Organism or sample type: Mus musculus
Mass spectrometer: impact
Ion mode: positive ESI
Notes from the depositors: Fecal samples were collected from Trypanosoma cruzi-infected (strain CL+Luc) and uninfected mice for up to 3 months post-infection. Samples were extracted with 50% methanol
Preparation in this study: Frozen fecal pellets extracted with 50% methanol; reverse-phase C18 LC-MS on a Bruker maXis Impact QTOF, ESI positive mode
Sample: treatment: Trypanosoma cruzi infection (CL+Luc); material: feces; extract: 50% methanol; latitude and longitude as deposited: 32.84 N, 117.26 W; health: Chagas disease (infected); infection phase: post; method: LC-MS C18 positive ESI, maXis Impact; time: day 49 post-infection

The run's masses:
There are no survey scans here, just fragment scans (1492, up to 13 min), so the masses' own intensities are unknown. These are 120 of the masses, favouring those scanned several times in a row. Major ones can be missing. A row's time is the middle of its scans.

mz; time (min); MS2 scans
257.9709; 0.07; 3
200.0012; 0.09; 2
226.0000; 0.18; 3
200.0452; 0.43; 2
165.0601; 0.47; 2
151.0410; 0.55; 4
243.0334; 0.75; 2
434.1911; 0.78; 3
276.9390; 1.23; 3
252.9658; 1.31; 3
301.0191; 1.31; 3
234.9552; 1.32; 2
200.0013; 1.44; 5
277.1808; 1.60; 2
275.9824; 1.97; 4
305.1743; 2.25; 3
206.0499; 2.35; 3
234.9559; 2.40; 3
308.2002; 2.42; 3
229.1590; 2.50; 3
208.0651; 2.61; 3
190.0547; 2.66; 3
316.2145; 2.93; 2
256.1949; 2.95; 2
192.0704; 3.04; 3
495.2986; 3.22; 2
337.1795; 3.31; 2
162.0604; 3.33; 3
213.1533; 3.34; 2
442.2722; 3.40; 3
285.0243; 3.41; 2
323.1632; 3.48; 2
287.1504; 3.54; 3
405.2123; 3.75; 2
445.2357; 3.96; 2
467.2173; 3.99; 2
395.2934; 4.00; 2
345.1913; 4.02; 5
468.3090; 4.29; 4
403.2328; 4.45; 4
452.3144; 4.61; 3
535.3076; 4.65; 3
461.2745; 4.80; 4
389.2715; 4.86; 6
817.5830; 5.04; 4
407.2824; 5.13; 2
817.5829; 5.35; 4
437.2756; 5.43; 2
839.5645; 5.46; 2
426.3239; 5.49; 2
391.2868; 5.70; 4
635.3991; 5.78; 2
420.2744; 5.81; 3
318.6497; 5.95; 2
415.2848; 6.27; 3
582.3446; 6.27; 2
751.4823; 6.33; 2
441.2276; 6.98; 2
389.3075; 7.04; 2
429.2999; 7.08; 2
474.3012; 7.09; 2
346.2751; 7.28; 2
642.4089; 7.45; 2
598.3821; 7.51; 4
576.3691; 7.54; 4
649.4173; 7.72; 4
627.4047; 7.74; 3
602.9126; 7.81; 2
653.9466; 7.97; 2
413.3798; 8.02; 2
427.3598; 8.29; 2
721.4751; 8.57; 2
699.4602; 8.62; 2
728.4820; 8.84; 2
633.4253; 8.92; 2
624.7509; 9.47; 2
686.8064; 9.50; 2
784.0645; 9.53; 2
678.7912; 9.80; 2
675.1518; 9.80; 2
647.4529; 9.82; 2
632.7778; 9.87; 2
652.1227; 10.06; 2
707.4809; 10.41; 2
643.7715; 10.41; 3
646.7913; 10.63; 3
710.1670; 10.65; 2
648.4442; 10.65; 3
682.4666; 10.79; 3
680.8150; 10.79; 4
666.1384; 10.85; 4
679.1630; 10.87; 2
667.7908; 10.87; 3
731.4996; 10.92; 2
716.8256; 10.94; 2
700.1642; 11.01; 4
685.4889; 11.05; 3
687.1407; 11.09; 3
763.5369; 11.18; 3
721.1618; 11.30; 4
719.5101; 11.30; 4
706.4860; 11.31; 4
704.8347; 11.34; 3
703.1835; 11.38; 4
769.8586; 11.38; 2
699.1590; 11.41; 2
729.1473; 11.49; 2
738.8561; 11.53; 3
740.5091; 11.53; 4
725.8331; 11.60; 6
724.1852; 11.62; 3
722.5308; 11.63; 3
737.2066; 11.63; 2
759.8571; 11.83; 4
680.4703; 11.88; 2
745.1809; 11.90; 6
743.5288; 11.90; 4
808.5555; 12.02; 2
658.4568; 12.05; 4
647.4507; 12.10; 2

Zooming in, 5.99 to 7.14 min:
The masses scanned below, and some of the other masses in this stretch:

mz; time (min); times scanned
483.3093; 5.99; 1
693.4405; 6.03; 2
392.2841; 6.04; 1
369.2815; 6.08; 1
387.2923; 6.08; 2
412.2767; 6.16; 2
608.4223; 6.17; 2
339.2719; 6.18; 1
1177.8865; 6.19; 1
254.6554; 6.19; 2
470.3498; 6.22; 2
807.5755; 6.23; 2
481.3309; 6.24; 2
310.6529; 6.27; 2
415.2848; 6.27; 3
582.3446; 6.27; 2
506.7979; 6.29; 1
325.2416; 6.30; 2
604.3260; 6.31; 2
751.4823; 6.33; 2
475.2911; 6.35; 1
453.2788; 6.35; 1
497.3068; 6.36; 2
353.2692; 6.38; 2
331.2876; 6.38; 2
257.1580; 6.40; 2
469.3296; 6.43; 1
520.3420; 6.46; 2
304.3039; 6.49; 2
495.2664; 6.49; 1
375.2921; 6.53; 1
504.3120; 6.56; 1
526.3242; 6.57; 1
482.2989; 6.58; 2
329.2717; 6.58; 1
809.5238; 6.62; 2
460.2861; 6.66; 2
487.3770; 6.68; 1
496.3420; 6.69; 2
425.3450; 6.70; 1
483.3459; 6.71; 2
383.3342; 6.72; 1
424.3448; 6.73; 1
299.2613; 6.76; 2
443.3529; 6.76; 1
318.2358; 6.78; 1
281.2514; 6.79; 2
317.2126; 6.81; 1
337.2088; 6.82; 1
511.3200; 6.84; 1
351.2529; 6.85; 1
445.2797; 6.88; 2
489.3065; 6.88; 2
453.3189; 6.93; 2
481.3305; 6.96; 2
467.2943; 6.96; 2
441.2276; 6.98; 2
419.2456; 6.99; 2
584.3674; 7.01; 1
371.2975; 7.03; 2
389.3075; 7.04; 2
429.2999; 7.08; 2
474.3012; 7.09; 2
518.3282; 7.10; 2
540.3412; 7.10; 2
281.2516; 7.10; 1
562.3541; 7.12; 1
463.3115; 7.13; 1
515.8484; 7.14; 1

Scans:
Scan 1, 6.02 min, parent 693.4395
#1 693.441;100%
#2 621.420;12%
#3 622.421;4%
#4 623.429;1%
Likely formula C33H66O13 ([M+Na]+, ion C33H66NaO13+). This ion alone may not settle the call.

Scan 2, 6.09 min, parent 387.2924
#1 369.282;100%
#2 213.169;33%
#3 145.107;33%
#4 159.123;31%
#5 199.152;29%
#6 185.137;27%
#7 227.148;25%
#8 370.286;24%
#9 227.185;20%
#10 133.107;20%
Ion formula C25H39O3+; adduct and structure open. This scan alone may not settle the call. Much of the strong signal is not assigned to this ion.

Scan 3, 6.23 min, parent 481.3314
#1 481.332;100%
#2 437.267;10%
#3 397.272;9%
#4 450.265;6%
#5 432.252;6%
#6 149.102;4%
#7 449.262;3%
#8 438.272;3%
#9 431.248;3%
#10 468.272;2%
Formula: undetermined. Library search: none.

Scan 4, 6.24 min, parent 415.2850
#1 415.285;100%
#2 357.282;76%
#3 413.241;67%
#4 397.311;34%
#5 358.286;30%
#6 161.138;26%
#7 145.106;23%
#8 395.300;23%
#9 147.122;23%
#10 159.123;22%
Ion formula C24H40NaO4+; adduct and structure open. This scan alone may not settle the call. Much of the strong signal is not assigned to this ion.

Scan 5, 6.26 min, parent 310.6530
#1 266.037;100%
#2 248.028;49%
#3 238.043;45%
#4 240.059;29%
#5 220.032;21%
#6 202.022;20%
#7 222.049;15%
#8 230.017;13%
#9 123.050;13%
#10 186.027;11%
Formula: undetermined. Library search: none.

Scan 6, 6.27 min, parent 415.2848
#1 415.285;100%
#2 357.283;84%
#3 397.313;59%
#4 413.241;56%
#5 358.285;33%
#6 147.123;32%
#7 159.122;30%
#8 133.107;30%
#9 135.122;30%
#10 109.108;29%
Ion formula C24H40NaO4+; adduct and structure open. This scan alone may not settle the call. Much of the strong signal is not assigned to this ion.

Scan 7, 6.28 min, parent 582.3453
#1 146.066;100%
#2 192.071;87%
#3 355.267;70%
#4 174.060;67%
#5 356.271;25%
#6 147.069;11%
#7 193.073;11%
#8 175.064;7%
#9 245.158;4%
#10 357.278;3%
Ion formula C34H48NO7+; adduct and structure open. This scan alone may not settle the call.

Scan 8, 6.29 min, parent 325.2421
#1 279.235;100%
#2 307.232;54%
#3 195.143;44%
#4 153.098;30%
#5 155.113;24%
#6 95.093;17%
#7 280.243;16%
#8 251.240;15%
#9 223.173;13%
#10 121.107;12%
Best ion formula, uncertain: C19H33O4+. This scan alone may not settle the call.

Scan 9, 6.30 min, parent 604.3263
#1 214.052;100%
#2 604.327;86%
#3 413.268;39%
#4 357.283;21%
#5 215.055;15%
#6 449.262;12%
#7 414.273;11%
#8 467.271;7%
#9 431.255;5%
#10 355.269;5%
Best ion formula, uncertain: C34H47NNaO7+.
Peaks: 604.327: C34H47NNaO7+ precursor; 431.255: C27H36NaO3+; 357.283: C24H37O2+; 214.052: C12H8NO3+
Ranked candidates for C34H47NO7 [M+Na]+: CC(CCC(=O)O)C1CCC2C3C(O)CC4CC(OC(=O)CC5C(=O)Nc6ccccc65)CCC4(C)C3CC(O)C12C (in silico) (0.23); not listed (0.77)

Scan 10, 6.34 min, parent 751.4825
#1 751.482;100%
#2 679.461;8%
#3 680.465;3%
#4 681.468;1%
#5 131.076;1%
Best ion formula, uncertain: C36H72NaO14+. This ion alone may not settle the call.

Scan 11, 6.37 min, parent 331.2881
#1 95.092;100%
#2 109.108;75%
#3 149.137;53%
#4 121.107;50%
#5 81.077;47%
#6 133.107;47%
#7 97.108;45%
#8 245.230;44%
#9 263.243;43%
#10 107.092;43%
Likely formula C19H38O4 ([M+H]+, ion C19H39O4+). Much of the strong signal is not assigned to this ion.

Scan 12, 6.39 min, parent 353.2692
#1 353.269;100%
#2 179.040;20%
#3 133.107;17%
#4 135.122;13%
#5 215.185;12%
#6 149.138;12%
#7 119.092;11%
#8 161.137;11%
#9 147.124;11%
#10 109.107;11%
Comes out with scan 11, and together they fit one molecule, C19H38O4, as [M+H]+ there and [M+Na]+ here. Going by this scan only: Best ion formula, uncertain: C21H37O4+. This scan alone may not settle the call. Much of the strong signal is not assigned to this ion.

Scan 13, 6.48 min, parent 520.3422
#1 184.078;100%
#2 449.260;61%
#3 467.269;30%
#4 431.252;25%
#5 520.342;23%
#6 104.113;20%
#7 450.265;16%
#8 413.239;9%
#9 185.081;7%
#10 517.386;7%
Tentatively the lipid LPC 18:2 (C26H50NO7P, [M+H]+). This scan alone may not settle the call.
Peaks: 520.342: C26H51NO7P+ precursor; 184.078: C12H10NO+

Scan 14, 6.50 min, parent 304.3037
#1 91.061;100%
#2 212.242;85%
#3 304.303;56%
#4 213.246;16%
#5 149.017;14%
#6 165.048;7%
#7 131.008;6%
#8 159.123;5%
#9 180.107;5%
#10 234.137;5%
Best ion formula, uncertain: C21H38N+. This scan alone may not settle the call. Much of the strong signal is not assigned to this ion.

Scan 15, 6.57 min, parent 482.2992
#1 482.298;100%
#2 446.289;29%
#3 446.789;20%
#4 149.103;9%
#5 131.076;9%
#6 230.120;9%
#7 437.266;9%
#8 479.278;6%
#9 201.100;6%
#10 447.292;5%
Formula: undetermined. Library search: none.

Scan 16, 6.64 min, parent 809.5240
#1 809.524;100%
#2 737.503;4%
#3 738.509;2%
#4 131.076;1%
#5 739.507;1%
Likely formula C39H78O15 ([M+Na]+, ion C39H78NaO15+). This ion alone may not settle the call.

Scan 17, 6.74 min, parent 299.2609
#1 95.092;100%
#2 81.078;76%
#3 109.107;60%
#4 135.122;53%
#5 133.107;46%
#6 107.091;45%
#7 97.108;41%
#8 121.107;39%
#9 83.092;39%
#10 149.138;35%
Ion formula C18H35O3+; adduct and structure open. This ion alone may not settle the call. Much of the strong signal is not assigned to this ion.

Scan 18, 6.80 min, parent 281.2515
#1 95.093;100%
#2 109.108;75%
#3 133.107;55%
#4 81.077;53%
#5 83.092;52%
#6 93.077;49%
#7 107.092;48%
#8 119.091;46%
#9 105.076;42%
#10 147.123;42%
Ion formula C18H33O2+; adduct and structure open. Much of the strong signal is not assigned to this ion.

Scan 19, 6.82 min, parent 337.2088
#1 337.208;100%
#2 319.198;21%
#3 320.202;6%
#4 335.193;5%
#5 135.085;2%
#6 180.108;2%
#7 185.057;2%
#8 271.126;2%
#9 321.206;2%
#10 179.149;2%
Mass differences fit H2O to 319.198. Formula: undetermined. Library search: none.

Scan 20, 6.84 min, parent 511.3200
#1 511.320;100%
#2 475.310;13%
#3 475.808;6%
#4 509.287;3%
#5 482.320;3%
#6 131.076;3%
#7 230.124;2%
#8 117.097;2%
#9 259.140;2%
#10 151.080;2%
Best ion formula, uncertain: C26H49NaO6P+. This ion alone may not settle the call.

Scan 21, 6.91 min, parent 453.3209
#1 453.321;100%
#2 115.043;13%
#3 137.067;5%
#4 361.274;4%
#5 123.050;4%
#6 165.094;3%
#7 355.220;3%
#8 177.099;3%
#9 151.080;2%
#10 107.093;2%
Ion formula C24H46NaO6+; adduct and structure open. This scan alone may not settle the call.

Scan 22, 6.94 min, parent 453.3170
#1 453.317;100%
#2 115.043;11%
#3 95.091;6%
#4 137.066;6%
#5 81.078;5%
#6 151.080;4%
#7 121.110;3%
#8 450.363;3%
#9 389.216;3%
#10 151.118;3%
Best ion formula, uncertain: C24H46NaO6+. This scan alone may not settle the call.

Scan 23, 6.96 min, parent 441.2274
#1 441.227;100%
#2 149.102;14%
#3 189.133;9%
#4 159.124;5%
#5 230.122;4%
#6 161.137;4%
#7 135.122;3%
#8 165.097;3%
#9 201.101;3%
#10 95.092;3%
Ion formula C24H34NaO6+; adduct and structure open. This scan alone may not settle the call.

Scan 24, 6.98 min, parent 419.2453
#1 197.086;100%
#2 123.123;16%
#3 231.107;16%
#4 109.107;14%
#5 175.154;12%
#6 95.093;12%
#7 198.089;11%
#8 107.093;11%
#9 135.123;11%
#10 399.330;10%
Best ion formula, uncertain: C24H35O6+. This scan alone may not settle the call. Much of the strong signal is not assigned to this ion.

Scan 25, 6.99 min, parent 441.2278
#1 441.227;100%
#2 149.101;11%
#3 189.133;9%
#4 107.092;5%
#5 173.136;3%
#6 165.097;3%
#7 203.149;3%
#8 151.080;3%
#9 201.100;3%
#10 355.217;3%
Ion formula C24H34NaO6+; adduct and structure open. This scan alone may not settle the call.

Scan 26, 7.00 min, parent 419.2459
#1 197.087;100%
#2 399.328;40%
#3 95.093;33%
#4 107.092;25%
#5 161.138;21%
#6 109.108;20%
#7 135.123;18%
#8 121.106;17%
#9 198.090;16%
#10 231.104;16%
Best ion formula, uncertain: C24H35O6+. This scan alone may not settle the call. Much of the strong signal is not assigned to this ion.

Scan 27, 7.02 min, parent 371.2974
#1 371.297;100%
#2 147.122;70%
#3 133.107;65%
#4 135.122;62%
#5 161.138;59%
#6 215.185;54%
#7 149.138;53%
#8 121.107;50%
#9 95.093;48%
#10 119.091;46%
Best ion formula, uncertain: C25H39O2+. This scan alone may not settle the call. Much of the strong signal is not assigned to this ion.

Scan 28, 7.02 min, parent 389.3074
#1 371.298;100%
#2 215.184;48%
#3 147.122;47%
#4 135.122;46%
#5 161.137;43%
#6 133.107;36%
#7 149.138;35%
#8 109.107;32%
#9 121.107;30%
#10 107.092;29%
Ion formula C25H41O3+; adduct and structure open. Much of the strong signal is not assigned to this ion.

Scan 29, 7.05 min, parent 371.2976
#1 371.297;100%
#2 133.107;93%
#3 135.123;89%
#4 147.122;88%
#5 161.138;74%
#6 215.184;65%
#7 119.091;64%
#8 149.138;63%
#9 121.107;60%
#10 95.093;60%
Best ion formula, uncertain: C25H39O2+. This scan alone may not settle the call. Much of the strong signal is not assigned to this ion.

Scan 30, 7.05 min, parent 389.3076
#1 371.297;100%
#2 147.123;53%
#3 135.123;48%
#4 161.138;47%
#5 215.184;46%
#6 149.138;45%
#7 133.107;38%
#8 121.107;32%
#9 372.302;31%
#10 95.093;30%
Ion formula C25H41O3+; adduct and structure open. Much of the strong signal is not assigned to this ion.

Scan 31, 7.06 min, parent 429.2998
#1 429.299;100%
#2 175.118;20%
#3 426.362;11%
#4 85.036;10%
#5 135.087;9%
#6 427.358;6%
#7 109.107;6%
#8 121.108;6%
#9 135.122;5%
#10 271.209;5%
Best ion formula, uncertain: C25H42NaO4+. This scan alone may not settle the call.

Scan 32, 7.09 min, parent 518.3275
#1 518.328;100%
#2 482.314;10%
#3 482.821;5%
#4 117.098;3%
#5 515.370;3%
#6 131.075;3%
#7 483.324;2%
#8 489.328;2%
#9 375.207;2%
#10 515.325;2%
Best ion formula, uncertain: C26H49NO7P+. This scan alone may not settle the call.

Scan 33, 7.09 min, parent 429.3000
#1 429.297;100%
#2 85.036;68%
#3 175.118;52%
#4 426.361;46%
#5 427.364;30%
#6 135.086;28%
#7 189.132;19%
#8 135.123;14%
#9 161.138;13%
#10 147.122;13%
Best ion formula, uncertain: C25H42NaO4+. This scan alone may not settle the call. Much of the strong signal is not assigned to this ion.

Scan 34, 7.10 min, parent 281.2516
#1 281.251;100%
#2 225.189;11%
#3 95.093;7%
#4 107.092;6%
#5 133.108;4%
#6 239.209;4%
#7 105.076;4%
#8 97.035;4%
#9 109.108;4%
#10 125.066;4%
Best ion formula, uncertain: C18H33O2+. This scan alone may not settle the call.

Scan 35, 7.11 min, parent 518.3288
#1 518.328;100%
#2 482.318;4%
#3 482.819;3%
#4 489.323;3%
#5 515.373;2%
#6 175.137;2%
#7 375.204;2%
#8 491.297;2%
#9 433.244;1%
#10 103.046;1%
Best ion formula, uncertain: C26H49NO7P+. This scan alone may not settle the call.

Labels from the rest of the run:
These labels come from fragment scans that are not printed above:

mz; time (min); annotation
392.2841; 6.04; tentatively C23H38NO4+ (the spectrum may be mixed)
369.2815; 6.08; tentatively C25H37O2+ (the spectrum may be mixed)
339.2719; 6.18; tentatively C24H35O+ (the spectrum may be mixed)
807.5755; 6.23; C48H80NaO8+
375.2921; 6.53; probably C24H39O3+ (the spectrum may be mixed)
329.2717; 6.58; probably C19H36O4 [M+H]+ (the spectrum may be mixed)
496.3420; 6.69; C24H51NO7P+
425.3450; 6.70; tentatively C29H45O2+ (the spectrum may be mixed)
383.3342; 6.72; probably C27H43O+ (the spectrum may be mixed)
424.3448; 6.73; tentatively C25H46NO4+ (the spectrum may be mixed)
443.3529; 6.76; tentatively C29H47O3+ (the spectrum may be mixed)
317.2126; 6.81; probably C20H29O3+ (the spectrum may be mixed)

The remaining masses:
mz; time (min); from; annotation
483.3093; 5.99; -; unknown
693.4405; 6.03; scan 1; probably C33H66O13 [M+Na]+
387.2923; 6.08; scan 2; probably C25H39O3+ (the spectrum may be mixed)
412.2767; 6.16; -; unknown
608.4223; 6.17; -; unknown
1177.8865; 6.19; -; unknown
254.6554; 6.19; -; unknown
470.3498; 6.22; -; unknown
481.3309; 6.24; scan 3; unknown
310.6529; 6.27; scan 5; unknown
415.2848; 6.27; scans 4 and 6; probably C24H40NaO4+ (the spectrum may be mixed)
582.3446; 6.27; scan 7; probably C34H48NO7+
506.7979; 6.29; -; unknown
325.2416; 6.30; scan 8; tentatively C19H33O4+
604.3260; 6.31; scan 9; tentatively C34H47NNaO7+
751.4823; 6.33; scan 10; tentatively C36H72NaO14+
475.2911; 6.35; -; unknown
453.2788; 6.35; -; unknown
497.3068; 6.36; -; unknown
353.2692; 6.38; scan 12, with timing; tentatively C21H37O4+ (the spectrum may be mixed), though it may just be [M+Na]+ of the molecule that gives 331.2876 (C19H38O4)
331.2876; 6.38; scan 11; probably C19H38O4 [M+H]+ (the spectrum may be mixed)
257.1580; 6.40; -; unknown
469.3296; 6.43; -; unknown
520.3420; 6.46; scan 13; tentatively LPC 18:2, C26H50NO7P [M+H]+
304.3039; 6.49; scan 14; tentatively C21H38N+ (the spectrum may be mixed)
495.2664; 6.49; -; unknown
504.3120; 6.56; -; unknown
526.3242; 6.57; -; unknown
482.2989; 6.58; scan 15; unknown
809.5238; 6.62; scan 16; probably C39H78O15 [M+Na]+
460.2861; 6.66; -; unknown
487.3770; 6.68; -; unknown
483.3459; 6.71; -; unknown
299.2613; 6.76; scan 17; probably C18H35O3+ (the spectrum may be mixed)
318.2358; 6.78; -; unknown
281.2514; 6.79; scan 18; probably C18H33O2+ (the spectrum may be mixed)
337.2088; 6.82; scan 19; unknown
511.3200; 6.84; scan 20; tentatively C26H49NaO6P+
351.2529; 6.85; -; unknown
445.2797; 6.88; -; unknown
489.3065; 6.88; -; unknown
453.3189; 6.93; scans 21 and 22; probably C24H46NaO6+
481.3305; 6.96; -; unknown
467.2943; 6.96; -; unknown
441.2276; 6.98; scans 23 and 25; probably C24H34NaO6+
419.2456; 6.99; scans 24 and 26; tentatively C24H35O6+ (the spectrum may be mixed)
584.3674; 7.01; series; probably an ethoxylated polymer, in a series 44.026 Da apart in neutral mass
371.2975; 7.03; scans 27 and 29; tentatively C25H39O2+ (the spectrum may be mixed)
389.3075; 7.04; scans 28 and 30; probably C25H41O3+ (the spectrum may be mixed)
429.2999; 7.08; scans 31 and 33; tentatively C25H42NaO4+
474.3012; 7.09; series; probably an ethoxylated polymer, in a series 44.026 Da apart in neutral mass
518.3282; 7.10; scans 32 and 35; tentatively C26H49NO7P+, in a PEG-type series, so probably a contaminant
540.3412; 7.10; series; probably an ethoxylated polymer, in a series 44.026 Da apart in neutral mass
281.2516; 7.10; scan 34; tentatively C18H33O2+
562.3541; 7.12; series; probably an ethoxylated polymer, in a series 44.026 Da apart in neutral mass
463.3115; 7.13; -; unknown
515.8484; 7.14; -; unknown